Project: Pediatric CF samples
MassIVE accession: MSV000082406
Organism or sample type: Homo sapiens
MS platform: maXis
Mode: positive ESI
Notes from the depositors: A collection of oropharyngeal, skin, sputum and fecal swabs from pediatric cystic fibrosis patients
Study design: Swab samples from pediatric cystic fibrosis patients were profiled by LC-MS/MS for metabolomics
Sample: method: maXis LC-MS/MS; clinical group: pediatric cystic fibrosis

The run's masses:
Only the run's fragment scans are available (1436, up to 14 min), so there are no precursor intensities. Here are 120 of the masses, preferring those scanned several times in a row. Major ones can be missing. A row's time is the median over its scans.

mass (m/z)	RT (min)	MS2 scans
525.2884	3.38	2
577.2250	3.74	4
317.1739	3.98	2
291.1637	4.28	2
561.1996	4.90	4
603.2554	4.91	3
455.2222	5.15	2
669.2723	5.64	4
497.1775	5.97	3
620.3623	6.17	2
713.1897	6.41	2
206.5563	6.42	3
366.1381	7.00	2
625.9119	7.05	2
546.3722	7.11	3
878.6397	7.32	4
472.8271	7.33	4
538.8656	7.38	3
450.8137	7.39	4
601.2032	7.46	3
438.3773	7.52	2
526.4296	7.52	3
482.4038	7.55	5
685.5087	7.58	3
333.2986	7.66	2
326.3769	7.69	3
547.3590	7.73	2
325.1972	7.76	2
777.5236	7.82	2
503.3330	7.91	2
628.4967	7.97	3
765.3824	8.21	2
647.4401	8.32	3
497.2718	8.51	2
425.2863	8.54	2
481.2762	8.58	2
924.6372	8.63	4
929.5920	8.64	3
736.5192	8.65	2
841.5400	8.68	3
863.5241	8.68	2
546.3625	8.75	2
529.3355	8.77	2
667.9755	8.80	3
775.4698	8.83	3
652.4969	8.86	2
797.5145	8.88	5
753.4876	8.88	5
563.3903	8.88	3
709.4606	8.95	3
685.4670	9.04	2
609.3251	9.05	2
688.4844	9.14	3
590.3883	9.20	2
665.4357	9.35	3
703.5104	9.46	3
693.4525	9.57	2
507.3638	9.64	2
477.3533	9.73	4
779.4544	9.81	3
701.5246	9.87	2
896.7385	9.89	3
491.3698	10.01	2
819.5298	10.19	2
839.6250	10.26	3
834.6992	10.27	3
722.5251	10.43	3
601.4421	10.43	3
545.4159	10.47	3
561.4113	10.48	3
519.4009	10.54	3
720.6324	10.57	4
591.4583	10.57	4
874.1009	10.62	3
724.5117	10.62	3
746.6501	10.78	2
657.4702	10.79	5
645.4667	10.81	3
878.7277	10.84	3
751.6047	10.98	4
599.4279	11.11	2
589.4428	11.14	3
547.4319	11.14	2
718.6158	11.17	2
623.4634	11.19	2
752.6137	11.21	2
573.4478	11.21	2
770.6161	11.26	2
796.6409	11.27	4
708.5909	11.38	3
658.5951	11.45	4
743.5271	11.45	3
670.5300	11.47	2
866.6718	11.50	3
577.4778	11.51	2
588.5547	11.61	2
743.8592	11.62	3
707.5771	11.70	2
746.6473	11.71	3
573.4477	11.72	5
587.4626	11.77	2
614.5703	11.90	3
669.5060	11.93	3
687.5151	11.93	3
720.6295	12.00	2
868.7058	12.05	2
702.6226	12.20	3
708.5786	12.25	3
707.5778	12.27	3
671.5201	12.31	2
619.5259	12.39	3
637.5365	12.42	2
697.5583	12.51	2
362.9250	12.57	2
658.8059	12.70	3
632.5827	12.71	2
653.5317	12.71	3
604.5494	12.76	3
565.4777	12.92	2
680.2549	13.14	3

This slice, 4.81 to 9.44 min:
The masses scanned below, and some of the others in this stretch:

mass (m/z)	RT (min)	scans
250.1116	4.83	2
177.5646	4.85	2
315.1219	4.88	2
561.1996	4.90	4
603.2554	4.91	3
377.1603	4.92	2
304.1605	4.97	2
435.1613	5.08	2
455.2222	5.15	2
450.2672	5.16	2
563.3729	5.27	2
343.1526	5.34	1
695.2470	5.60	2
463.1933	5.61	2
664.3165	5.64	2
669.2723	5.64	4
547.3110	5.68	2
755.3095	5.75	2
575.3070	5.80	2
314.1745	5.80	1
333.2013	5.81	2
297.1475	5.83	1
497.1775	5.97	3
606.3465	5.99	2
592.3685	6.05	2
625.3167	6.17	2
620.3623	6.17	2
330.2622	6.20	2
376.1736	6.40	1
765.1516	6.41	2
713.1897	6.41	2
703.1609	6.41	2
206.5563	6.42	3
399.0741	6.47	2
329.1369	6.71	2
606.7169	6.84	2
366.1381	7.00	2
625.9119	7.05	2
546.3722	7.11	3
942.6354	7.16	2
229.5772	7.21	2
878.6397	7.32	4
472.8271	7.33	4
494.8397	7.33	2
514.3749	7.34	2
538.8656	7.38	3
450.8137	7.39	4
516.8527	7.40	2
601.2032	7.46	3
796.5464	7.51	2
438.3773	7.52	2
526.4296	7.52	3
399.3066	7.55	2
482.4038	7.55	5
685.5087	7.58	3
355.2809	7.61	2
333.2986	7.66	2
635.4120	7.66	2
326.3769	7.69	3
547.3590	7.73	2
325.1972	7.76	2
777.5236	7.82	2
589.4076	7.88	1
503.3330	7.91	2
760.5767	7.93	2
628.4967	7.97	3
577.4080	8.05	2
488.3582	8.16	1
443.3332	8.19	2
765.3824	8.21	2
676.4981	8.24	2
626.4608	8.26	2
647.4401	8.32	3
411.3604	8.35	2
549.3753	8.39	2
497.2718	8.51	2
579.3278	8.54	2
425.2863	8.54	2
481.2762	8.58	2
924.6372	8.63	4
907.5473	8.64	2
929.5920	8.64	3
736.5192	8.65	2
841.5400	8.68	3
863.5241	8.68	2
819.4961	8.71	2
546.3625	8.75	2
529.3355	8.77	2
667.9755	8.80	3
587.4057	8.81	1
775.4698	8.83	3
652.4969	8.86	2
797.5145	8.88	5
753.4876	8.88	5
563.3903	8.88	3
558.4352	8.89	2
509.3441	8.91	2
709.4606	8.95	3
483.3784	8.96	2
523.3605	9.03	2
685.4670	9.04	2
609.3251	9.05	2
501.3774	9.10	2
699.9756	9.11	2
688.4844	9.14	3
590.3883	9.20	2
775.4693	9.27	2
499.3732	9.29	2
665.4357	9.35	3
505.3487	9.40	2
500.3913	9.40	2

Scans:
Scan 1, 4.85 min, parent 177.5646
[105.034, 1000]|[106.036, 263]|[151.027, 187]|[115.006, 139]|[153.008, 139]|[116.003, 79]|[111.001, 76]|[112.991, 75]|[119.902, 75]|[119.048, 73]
Not annotated.

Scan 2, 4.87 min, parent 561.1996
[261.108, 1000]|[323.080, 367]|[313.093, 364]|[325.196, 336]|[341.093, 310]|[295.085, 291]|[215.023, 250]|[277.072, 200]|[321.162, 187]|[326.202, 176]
C29H29F4N2O5+; most likely C29H28F4N2O5 as [M+H]+. No structure assigned. A better scan would help confirm this. (p = 0.74).
Chance of each structure for C29H28F4N2O5 [M+H]+: COCCCOC(=O)Cc1ccc(C)cc1OCc1cc(-c2ccnc(CN)c2F)c2occ(C(F)(F)F)c2c1 0.21 | something else 0.79
Peak formulas, by exact mass: 277.072: C17H11NO3+• | 295.085: C20H11N2O+ | 313.093: C18H12F3N2+ | 323.080: C16H11F4N2O+ | 326.202: C22H27FO+•

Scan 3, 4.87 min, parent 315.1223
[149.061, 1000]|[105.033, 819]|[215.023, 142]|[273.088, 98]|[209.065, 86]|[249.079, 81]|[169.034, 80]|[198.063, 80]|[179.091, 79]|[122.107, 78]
Composition C18H19O5+; not identified further.

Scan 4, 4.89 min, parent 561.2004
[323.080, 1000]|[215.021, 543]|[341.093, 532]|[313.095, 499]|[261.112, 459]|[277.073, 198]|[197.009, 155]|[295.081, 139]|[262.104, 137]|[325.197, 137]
Ion formula probably C29H29F4N2O5+. A better scan would help confirm this. (p = 0.67).
Chance of each structure for C29H28F4N2O5 [M+H]+: COCCCOC(=O)Cc1ccc(C)cc1OCc1cc(-c2ccnc(CN)c2F)c2occ(C(F)(F)F)c2c1 0.19 | something else 0.81
Peak formulas, by exact mass: 197.009: C9H2F3NO+•

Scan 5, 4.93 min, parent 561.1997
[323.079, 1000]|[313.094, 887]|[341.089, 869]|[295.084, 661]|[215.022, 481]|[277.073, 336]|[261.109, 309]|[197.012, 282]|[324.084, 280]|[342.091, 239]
C29H29F4N2O5+; most likely C29H28F4N2O5 as [M+H]+. No structure assigned. A better scan would help confirm this. (p = 0.72).
Chance of each structure for C29H28F4N2O5 [M+H]+: COCCCOC(=O)Cc1ccc(C)cc1OCc1cc(-c2ccnc(CN)c2F)c2occ(C(F)(F)F)c2c1 0.21 | something else 0.79
Peak formulas, by exact mass: 215.022: C8H6FNO5+•

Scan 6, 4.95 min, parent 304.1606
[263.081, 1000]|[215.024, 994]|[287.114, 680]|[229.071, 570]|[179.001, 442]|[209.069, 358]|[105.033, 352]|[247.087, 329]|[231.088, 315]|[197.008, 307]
Unknown.

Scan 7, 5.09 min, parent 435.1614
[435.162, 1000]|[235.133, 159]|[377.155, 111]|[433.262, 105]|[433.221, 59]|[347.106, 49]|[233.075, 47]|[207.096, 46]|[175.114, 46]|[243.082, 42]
Ion formula probably C20H28NaO9+. A better scan would help confirm this.

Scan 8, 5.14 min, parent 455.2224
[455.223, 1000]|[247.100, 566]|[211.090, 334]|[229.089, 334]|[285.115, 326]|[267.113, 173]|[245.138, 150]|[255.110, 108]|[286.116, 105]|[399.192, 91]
Ion formula probably C21H36NaO9+. Another ion of the same compound would help confirm this.

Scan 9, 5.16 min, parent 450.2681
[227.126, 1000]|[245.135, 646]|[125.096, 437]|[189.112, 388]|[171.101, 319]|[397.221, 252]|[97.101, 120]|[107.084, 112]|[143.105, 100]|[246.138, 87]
Ion formula probably C21H40NO9+.
Peak formulas, by exact mass: 97.101: C7H13+ | 125.096: C8H13O+ | 143.105: C8H15O2+ | 171.101: C9H15O3+ | 189.112: C9H17O4+ | 227.126: C12H19O4+ | 397.221: C21H33O7+ (2 H2O + NH3 lost)

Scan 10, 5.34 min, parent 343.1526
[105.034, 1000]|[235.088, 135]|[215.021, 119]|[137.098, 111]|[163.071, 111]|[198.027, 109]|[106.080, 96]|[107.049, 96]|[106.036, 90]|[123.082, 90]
C20H23O5+; most likely C20H22O5 as [M+H]+. No structure assigned.

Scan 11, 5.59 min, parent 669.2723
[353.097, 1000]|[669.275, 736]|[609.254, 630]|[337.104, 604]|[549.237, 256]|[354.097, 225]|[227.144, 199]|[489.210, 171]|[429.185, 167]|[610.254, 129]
Ion formula probably C30H46NaO15+. (p = 0.69).
Peak formulas, by exact mass: 429.185: C22H30NaO7+ | 489.210: C24H34NaO9+ (C6H12O6 lost) | 609.254: C30H41O13+ | 669.275: C30H46NaO15+ precursor

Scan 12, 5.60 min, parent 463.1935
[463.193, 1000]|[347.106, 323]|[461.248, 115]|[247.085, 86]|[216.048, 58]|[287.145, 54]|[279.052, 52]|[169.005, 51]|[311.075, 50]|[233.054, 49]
Not annotated.

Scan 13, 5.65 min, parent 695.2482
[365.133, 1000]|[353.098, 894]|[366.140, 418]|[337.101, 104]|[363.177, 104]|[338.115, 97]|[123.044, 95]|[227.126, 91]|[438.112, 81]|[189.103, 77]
By mass alone: 123.044 C7H7O2+.

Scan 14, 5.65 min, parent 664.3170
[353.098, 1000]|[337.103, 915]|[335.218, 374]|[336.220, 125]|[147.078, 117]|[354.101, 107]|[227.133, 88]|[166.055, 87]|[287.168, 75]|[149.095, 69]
Ion formula probably C30H50NO15+. Another ion of the same compound would help confirm this.

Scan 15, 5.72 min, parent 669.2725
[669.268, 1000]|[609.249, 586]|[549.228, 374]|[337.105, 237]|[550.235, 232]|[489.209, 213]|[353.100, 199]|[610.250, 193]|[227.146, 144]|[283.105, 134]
Ion formula probably C30H46NaO15+. A better scan would help confirm this. (p = 0.74).
Peak formulas, by exact mass: 489.209: C24H34NaO9+ (C6H12O6 lost) | 549.228: C26H38NaO11+ (C4H8O4 lost) | 550.235: C26H39NaO11+• | 609.249: C28H42NaO13+ (C2H4O2 lost) | 669.268: C30H46NaO15+ precursor

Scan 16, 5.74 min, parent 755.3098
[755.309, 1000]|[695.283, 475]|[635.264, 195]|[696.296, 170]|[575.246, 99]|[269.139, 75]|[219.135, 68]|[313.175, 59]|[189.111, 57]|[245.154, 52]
Ion formula probably C34H52NaO17+. A better scan would help confirm this. (p = 0.85).
Peak formulas, by exact mass: 189.111: C9H17O4+ | 219.135: C12H20NaO2+ | 313.175: C18H26NaO3+ | 575.246: C28H40NaO11+ (C6H12O6 lost) | 635.264: C30H44NaO13+ (C4H8O4 lost) | 695.283: C32H48NaO15+ (C2H4O2 lost) | 755.309: C34H52NaO17+ precursor

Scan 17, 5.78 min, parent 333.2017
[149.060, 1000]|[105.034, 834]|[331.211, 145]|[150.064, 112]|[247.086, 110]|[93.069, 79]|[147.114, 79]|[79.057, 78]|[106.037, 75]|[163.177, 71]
By mass alone: 93.069 C7H9+.

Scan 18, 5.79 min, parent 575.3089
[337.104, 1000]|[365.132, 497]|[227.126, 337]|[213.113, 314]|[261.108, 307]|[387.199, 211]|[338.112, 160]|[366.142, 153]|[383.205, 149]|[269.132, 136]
Not annotated.

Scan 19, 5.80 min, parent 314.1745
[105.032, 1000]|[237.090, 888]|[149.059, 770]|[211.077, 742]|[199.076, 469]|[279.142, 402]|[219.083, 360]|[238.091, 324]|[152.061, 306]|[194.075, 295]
Composition C19H24NO3+; not identified further.

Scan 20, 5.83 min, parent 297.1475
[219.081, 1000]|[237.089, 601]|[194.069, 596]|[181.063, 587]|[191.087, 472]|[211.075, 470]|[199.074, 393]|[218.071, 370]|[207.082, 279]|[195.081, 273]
C19H21O3+; most likely C19H20O3 as [M+H]+. No structure assigned.

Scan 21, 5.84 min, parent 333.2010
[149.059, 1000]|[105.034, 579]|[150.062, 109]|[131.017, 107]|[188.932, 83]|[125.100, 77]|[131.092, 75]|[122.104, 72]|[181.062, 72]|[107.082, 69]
No annotation.

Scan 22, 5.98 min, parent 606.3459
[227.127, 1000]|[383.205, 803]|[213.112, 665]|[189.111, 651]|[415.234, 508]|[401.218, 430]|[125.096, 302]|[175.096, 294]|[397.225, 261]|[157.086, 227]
Composition C29H52NO12+; not identified further. (p = 0.98). Class: Glycerolipids.
Peak formulas, by exact mass: 125.096: C8H13O+ | 157.086: C8H13O3+ | 175.096: C8H15O4+ | 189.111: C9H17O4+ | 213.112: C11H17O4+ | 227.127: C12H19O4+ | 383.205: C20H31O7+ | 401.218: C20H33O8+

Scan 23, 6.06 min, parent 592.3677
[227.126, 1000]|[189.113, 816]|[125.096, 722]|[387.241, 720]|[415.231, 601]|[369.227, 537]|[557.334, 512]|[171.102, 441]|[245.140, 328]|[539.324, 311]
Composition C29H54NO11+; not identified further. (p = 1.00).
Peak formulas, by exact mass: 125.096: C8H13O+ | 171.102: C9H15O3+ | 189.113: C12H15NO+• | 227.126: C12H19O4+ | 245.140: C15H19NO2+• | 369.227: C20H33O6+ | 415.231: C21H35O8+ (C8H19NO3 lost)

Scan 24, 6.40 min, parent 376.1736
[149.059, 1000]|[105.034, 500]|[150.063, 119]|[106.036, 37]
Triethylene glycol dibenzoate, O=C(OCCOCCOCCOC(=O)c1ccccc1)c1ccccc1; C20H22O6, [M+NH4]+. No standard was run. (p = 0.97).
Chance of each structure for C20H22O6 [M+NH4]+: Triethylene glycol dibenzoate, O=C(OCCOCCOCCOC(=O)c1ccccc1)c1ccccc1 0.97 | something else 0.03
Peak formulas, by exact mass: 105.034: C7H5O+ benzoyl | 149.059: C9H9O2+

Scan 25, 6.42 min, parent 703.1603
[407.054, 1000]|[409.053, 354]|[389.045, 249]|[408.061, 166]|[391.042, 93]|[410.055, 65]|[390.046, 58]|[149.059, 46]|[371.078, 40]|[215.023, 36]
Formula only (level 4): ion C28H32FN2O18+; adduct uncertain.
Peak formulas, by exact mass: 407.054: C13H15N2O13+ | 408.061: C10H18NO16+

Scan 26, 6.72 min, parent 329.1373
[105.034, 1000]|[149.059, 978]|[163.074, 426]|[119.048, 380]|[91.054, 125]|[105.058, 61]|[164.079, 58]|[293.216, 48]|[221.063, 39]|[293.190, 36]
C19H21O5+; most likely C19H20O5 as [M+H]+. No structure assigned. (p = 0.94).
Peak formulas, by exact mass: 91.054: C7H7+ | 105.034: C7H5O+ | 119.048: C8H7O+ | 149.059: C9H9O2+ (C10H12O3 lost) | 163.074: C10H11O2+ (C9H10O3 lost)

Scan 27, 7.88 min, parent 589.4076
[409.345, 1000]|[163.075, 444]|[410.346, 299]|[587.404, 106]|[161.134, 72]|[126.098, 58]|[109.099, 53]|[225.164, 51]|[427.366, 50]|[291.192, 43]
Ion formula probably C35H57O7+. (p = 0.82).
Peak formulas, by exact mass: 163.075: C10H11O2+ | 409.345: C29H45O+ (C6H12O6 lost)

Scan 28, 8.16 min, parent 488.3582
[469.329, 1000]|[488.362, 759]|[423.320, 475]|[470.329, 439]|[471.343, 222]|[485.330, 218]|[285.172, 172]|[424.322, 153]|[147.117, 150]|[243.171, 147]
By mass alone: 147.117 C11H15+.

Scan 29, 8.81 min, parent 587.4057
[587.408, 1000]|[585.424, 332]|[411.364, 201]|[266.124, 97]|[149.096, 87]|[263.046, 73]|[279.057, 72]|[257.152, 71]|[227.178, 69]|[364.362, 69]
By mass alone: 149.096 C10H13O+.

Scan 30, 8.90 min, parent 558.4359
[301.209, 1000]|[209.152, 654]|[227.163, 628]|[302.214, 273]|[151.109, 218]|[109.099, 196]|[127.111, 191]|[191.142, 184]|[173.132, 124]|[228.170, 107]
Ion formula probably C31H60NO7+. A better scan would help confirm this.

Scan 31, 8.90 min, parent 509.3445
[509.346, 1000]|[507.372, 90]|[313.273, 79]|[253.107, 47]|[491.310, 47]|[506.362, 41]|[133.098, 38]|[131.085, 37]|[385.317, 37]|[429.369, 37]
Ion formula probably C27H50NaO7+. Another ion of the same compound would help confirm this.

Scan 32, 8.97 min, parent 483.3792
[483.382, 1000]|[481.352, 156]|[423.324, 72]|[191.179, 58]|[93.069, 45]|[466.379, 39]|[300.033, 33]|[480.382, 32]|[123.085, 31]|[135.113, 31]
Ion formula probably C30H52NaO3+. A better scan would help confirm this.

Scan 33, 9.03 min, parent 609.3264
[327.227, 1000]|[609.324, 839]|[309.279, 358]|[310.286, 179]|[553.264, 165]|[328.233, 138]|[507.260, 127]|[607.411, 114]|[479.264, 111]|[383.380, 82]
Mass differences fit C4H8 to 553.264.

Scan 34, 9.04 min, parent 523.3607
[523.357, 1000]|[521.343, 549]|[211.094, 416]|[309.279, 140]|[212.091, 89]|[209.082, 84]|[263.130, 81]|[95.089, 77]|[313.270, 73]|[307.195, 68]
Ion formula probably C28H52NaO7+. A better scan would help confirm this.

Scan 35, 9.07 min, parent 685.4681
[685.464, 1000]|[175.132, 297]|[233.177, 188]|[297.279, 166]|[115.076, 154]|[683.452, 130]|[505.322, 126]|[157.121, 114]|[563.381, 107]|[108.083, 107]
No annotation.

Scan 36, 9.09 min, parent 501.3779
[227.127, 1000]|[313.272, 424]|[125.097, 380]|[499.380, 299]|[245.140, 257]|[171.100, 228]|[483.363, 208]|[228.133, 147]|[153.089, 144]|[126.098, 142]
Composition C28H53O7+; not identified further. Another ion of the same compound would help confirm this.

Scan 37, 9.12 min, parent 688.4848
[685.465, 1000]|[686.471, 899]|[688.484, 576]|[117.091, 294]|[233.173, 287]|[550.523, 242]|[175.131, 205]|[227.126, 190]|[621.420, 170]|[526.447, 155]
By mass alone: 117.091 C6H13O2+.

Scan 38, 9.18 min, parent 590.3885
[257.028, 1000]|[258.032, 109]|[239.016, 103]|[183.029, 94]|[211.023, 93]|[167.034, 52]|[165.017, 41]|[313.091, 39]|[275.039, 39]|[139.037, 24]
Ion formula probably C30H56NO10+. (p = 0.69).
Peak formulas, by exact mass: 167.034: C8H7O4+ | 183.029: C8H7O5+ | 211.023: C9H7O6+ | 257.028: C10H9O8+

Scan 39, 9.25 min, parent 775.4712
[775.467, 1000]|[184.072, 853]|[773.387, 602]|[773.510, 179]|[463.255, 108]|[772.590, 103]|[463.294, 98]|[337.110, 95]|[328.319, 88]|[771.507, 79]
Not annotated.

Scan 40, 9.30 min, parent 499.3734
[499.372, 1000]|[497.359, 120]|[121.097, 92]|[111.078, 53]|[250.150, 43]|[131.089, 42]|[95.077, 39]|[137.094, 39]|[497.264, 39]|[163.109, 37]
Ion formula probably C30H52NaO4+.

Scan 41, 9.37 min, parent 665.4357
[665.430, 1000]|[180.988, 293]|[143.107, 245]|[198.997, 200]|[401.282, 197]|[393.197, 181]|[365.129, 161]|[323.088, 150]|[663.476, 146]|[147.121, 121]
By mass alone: 143.107 C8H15O2+.

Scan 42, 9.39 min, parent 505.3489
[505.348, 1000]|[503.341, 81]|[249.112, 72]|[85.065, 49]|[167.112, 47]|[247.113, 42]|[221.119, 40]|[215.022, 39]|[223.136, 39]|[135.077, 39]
Ion formula probably C28H50NaO6+. A better scan would help confirm this.

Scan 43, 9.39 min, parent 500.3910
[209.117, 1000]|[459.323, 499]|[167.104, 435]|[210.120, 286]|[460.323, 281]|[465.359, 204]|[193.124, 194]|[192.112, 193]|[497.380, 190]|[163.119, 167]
Ion formula probably C28H54NO6+. A better scan would help confirm this.

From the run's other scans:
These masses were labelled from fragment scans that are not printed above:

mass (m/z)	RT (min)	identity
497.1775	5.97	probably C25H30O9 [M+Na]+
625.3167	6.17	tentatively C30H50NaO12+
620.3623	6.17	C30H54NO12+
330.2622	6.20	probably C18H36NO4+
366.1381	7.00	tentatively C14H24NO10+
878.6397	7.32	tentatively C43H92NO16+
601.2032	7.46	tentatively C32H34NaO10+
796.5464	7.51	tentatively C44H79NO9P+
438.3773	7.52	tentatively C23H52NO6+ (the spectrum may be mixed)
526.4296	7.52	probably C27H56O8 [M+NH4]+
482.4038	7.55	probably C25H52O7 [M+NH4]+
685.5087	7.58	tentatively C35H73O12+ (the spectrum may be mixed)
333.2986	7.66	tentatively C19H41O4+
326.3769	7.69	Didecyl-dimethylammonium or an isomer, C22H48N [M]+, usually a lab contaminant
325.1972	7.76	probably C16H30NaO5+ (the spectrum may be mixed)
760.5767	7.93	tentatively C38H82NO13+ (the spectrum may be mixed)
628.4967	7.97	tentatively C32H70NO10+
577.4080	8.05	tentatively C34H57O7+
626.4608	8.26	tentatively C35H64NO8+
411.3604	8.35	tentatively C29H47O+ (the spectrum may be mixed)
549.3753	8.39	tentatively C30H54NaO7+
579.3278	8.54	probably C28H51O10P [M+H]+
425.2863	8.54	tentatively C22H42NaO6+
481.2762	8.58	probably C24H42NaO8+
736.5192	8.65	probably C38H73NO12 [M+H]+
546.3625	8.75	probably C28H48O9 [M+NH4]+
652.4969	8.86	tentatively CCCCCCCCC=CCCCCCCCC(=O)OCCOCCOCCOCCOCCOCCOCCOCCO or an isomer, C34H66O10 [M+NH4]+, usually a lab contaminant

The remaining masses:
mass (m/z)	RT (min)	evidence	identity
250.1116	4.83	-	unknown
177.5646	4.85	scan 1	unknown
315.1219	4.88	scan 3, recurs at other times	probably C18H19O5+ (perhaps background, or a peak's tail)
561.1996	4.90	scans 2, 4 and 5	probably C29H28F4N2O5 [M+H]+
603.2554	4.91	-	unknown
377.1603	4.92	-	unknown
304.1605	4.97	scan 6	unknown
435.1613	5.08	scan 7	tentatively C20H28NaO9+
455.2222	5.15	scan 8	tentatively C21H36NaO9+
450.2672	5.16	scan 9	tentatively C21H40NO9+
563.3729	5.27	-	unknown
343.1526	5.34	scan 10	probably C20H22O5 [M+H]+
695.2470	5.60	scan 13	unknown
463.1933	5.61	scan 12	unknown
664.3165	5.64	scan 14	tentatively C30H50NO15+
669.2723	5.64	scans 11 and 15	tentatively C30H46NaO15+
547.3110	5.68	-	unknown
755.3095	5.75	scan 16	tentatively C34H52NaO17+
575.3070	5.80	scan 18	unknown
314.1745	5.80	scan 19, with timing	probably [M+NH4]+ of the molecule that gives 297.1475 (C19H20O3)
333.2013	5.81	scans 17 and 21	unknown
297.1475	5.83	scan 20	probably C19H20O3 [M+H]+
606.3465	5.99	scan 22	C29H52NO12+
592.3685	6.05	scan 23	C29H54NO11+
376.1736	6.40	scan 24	Triethylene glycol dibenzoate, C20H22O6 [M+NH4]+, usually a lab contaminant
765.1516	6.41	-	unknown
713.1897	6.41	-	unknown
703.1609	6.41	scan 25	C28H32FN2O18+
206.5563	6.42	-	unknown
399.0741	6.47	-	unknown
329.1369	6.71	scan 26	probably C19H20O5 [M+H]+
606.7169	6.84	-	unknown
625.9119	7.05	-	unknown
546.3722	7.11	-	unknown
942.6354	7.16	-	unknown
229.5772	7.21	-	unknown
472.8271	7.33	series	probably an ethoxylated polymer, in a series 44.026 Da apart in neutral mass
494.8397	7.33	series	probably an ethoxylated polymer, in a series 44.026 Da apart in neutral mass
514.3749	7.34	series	probably an ethoxylated polymer, in a series 44.026 Da apart in neutral mass
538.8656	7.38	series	probably an ethoxylated polymer, in a series 44.026 Da apart in neutral mass
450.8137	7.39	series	probably an ethoxylated polymer, in a series 44.026 Da apart in neutral mass
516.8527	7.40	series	probably an ethoxylated polymer, in a series 44.026 Da apart in neutral mass
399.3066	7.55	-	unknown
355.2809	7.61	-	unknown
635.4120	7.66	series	probably an ethoxylated polymer, in a series 44.026 Da apart in neutral mass
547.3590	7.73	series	probably an ethoxylated polymer, in a series 44.026 Da apart in neutral mass
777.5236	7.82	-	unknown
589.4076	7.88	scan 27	tentatively C35H57O7+
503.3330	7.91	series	probably an ethoxylated polymer, in a series 44.026 Da apart in neutral mass
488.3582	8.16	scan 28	unknown
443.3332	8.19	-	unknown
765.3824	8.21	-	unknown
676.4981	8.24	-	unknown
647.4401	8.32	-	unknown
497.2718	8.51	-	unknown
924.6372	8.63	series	probably an ethoxylated polymer, in a series 44.026 Da apart in neutral mass
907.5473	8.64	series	probably an ethoxylated polymer, in a series 44.026 Da apart in neutral mass
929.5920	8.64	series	probably an ethoxylated polymer, in a series 44.026 Da apart in neutral mass
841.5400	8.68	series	probably an ethoxylated polymer, in a series 44.026 Da apart in neutral mass
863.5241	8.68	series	probably an ethoxylated polymer, in a series 44.026 Da apart in neutral mass
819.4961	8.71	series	probably an ethoxylated polymer, in a series 44.026 Da apart in neutral mass
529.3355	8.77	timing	probably [M+H]+ of the molecule that gives 546.3625 (C28H48O9)
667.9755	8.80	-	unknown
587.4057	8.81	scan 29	unknown
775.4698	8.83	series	probably an ethoxylated polymer, in a series 44.026 Da apart in neutral mass
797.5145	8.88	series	probably an ethoxylated polymer, in a series 44.026 Da apart in neutral mass
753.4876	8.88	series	probably an ethoxylated polymer, in a series 44.026 Da apart in neutral mass
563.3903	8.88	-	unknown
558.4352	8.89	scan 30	tentatively C31H60NO7+
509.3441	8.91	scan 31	tentatively C27H50NaO7+
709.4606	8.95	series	probably an ethoxylated polymer, in a series 44.026 Da apart in neutral mass
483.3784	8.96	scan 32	tentatively C30H52NaO3+
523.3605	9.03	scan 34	tentatively C28H52NaO7+
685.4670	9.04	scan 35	unknown
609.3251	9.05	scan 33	unknown
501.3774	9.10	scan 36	probably C28H53O7+
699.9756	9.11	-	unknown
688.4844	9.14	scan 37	unknown
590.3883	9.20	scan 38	tentatively C30H56NO10+
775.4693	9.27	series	probably an ethoxylated polymer, in a series 44.026 Da apart in neutral mass
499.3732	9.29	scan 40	tentatively C30H52NaO4+
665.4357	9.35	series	probably an ethoxylated polymer, in a series 44.026 Da apart in neutral mass
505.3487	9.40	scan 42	tentatively C28H50NaO6+
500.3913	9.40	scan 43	tentatively C28H54NO6+

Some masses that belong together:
- At 5.83 min, 2 masses probably come from one molecule, C19H20O3: 297.1475 [M+H]+ and 314.1745 [M+NH4]+.
- At 8.75 min, 2 masses probably come from one molecule, C28H48O9: 546.3625 [M+NH4]+ and 529.3355 [M+H]+.